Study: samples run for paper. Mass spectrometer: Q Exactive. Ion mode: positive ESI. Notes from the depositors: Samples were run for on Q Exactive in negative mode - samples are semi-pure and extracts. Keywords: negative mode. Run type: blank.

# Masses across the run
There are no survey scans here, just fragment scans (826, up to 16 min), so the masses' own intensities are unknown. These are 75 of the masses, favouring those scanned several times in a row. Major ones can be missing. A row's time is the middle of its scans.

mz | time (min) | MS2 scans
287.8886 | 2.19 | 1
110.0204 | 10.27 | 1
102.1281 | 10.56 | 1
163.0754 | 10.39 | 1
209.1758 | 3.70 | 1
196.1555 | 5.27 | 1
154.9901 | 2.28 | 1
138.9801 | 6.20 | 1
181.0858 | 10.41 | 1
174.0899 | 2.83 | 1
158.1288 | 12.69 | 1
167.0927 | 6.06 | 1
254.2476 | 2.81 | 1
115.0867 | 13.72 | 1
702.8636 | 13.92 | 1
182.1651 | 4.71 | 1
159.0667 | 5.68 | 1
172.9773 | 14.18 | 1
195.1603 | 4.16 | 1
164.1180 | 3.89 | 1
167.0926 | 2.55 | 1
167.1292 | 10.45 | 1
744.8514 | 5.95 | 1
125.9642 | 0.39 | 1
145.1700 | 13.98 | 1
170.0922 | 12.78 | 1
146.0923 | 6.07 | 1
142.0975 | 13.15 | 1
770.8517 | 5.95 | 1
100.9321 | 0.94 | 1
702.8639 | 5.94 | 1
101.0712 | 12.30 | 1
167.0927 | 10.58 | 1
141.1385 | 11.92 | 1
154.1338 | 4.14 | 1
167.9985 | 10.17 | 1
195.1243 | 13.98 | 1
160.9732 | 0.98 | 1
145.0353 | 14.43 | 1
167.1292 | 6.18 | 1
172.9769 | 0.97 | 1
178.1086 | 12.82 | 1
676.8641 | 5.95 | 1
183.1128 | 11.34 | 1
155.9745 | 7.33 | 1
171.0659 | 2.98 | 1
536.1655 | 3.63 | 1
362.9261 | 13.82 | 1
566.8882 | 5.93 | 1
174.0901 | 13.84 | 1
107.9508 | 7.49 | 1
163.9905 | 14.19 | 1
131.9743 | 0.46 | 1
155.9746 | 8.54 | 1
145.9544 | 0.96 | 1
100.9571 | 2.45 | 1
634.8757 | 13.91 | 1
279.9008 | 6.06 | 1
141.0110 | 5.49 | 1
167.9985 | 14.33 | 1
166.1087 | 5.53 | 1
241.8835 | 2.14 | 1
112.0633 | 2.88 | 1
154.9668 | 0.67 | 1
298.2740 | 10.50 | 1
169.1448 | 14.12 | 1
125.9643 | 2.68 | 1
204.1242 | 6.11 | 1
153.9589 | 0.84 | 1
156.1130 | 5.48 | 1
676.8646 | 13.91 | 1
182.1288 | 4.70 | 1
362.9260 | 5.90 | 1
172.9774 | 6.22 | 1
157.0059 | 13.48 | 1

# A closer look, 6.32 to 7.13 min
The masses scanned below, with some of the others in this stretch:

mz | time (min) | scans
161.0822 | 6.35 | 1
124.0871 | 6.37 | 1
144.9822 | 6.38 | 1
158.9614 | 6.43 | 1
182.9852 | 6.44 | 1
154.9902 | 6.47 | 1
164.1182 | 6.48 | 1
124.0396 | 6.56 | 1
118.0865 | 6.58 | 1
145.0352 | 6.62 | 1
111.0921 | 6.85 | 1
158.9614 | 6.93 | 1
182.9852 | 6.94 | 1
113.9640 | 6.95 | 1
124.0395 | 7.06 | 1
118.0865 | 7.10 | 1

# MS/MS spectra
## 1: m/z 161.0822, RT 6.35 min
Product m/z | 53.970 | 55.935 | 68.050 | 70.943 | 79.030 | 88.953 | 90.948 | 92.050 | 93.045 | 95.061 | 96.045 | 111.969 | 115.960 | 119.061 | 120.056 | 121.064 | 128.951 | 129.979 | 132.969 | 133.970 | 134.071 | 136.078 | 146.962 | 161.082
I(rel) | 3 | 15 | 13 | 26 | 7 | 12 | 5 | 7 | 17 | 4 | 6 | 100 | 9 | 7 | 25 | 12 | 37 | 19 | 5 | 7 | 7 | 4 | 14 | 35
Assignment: Tentative composition C8H9N4+. This spectrum alone may not be enough to confirm it. Much of the strong signal is not assigned to this ion.

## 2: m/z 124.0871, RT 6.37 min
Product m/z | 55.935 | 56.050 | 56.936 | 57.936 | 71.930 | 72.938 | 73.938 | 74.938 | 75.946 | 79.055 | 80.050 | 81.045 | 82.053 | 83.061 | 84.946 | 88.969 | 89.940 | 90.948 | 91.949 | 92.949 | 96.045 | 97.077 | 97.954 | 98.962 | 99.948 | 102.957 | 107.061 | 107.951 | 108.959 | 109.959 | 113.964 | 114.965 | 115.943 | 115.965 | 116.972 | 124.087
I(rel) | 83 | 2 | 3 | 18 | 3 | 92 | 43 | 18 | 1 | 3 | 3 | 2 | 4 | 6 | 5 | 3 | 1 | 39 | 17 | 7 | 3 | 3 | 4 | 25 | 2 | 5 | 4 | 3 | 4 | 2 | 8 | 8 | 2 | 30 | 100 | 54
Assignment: Likely inorganic or metal-containing ion. Confidence 0.80.

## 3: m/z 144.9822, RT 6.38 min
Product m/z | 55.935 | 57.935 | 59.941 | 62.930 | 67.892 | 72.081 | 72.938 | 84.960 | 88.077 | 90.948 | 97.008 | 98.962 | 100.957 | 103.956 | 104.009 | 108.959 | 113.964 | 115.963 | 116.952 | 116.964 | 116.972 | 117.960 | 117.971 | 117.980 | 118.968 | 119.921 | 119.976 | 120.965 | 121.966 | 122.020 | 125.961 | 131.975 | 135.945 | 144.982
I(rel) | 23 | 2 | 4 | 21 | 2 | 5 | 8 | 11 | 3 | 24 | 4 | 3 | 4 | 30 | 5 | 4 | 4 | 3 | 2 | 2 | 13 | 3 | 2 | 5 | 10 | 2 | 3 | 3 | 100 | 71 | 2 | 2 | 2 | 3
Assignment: Likely inorganic or metal-containing ion. Confidence 0.80.

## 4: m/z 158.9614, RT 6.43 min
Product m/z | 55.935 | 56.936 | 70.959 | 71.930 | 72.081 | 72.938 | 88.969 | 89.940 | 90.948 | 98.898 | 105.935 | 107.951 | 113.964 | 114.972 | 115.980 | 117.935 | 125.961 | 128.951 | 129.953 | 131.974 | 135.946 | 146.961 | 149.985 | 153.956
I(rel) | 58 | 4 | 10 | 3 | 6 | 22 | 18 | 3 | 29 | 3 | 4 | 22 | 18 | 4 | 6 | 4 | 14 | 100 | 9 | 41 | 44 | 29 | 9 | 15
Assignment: Likely salt cluster ion. Confidence 0.80.

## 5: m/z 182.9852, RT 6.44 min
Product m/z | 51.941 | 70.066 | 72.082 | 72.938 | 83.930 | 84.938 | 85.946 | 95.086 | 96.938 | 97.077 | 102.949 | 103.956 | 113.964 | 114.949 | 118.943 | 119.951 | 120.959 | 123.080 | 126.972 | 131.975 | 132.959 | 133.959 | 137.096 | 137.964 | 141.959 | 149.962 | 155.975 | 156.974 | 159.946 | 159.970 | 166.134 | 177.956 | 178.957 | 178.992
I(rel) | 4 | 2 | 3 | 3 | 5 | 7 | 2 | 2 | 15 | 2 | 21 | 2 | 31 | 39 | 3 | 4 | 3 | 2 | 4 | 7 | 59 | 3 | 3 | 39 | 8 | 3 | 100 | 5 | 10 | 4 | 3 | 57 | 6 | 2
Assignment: Likely inorganic or metal-containing ion. Confidence 0.80.

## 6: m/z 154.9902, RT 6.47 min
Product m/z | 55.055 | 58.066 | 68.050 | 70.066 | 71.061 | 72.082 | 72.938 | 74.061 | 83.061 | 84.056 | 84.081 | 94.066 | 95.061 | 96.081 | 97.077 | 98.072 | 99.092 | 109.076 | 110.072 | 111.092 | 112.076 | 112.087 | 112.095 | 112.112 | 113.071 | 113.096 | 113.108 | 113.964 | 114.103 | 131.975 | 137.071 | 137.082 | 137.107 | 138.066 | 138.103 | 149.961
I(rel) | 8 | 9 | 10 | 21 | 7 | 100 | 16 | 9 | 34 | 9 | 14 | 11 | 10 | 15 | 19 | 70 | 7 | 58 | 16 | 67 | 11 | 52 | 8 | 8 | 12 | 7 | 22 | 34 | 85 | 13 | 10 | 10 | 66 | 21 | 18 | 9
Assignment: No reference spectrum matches. Formula: undetermined.

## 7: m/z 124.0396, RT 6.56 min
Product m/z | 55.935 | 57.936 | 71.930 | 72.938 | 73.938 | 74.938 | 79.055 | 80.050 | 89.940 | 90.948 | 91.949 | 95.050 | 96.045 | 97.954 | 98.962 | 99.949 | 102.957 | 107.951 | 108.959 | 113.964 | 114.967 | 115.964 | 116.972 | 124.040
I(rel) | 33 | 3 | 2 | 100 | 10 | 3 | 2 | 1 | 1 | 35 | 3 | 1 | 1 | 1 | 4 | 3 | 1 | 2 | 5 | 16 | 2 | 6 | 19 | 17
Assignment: Likely inorganic or metal-containing ion. Confidence 0.80.

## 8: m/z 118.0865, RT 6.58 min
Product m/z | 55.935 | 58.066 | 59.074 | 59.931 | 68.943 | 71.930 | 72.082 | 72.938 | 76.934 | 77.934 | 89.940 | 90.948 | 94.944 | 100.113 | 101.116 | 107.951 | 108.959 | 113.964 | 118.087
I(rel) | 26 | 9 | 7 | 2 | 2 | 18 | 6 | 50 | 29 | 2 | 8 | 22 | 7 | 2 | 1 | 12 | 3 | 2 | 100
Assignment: Tentative composition C5H12NO2+. Much of the strong signal is not assigned to this ion.

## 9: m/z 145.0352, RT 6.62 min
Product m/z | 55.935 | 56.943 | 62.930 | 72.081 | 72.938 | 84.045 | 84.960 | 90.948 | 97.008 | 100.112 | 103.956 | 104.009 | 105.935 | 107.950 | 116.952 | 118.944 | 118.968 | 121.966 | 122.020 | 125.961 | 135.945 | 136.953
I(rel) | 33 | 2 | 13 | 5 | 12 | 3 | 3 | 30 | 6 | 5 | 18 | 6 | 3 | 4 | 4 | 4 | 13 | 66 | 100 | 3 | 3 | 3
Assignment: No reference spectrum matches. Formula: undetermined.

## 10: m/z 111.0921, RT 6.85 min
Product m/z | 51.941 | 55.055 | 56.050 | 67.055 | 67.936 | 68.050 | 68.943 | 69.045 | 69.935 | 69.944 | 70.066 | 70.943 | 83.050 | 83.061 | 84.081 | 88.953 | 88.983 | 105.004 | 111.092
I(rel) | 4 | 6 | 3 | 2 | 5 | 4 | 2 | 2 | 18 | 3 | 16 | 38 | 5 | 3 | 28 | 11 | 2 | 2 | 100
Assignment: The ion is C6H11N2+.

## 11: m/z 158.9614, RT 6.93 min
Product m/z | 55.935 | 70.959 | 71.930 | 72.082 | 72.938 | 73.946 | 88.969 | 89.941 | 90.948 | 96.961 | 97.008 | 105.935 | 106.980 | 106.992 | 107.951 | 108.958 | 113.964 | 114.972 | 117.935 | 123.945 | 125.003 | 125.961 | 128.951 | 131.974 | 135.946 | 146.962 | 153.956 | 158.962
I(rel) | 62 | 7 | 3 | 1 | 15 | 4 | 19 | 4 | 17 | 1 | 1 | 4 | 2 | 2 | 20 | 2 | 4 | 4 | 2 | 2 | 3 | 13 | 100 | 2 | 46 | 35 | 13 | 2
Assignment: Likely salt cluster ion. Confidence 0.80.

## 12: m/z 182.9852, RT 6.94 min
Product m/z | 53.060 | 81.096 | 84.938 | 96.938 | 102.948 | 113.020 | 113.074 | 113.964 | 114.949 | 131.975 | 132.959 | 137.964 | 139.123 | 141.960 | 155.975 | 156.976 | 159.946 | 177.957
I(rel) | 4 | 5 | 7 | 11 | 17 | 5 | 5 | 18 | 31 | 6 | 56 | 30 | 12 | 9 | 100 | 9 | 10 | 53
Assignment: Likely inorganic or metal-containing ion. Confidence 0.80.

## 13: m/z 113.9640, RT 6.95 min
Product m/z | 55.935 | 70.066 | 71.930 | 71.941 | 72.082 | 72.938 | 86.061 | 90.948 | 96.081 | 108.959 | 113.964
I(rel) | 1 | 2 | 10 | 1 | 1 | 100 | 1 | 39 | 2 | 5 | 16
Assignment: Reads as iron adduct ion (FeC2H4NO+). Confidence 0.97.

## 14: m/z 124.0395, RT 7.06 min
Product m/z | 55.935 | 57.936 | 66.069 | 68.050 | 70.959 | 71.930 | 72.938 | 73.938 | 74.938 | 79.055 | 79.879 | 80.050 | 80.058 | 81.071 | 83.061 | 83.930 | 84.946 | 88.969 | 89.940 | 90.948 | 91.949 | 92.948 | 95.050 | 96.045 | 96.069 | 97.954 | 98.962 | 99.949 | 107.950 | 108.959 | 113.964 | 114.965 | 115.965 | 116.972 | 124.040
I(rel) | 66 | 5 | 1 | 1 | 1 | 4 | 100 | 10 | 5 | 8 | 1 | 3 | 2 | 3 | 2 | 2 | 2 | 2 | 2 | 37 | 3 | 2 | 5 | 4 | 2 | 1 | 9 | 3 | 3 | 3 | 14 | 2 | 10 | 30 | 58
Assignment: Likely inorganic or metal-containing ion. Confidence 0.80.

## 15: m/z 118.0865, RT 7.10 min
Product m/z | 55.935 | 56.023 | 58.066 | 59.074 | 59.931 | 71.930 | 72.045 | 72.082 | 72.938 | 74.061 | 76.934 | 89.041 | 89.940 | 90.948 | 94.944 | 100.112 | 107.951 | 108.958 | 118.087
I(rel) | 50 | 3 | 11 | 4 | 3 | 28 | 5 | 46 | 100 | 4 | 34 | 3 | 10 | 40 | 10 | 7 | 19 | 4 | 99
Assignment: Tentative composition C5H12NO2+. Much of the strong signal is not assigned to this ion.

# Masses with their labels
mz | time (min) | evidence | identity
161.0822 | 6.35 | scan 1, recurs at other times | tentatively C8H9N4+ (the spectrum may be mixed) (perhaps background, or a peak's tail)
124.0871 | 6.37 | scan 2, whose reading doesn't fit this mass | no label
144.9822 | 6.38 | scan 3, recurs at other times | probably an inorganic or metal-containing ion (perhaps background, or a peak's tail)
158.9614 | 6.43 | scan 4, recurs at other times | probably a salt cluster ion (perhaps background, or a peak's tail)
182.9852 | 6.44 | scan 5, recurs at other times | probably an inorganic or metal-containing ion (perhaps background, or a peak's tail)
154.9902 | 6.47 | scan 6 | no label
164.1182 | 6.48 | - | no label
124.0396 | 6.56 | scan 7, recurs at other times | probably an inorganic or metal-containing ion (perhaps background, or a peak's tail)
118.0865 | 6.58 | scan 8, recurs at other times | tentatively C5H12NO2+ (the spectrum may be mixed) (perhaps background, or a peak's tail)
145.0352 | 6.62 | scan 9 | no label
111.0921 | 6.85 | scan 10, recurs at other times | probably C6H11N2+ (perhaps background, or a peak's tail)
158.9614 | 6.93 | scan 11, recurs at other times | probably a salt cluster ion (perhaps background, or a peak's tail)
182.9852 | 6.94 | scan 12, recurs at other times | probably an inorganic or metal-containing ion (perhaps background, or a peak's tail)
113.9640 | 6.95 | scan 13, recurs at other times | probably an iron adduct ion (perhaps background, or a peak's tail)
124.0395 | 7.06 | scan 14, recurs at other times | probably an inorganic or metal-containing ion (perhaps background, or a peak's tail)
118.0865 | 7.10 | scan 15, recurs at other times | tentatively C5H12NO2+ (the spectrum may be mixed) (perhaps background, or a peak's tail)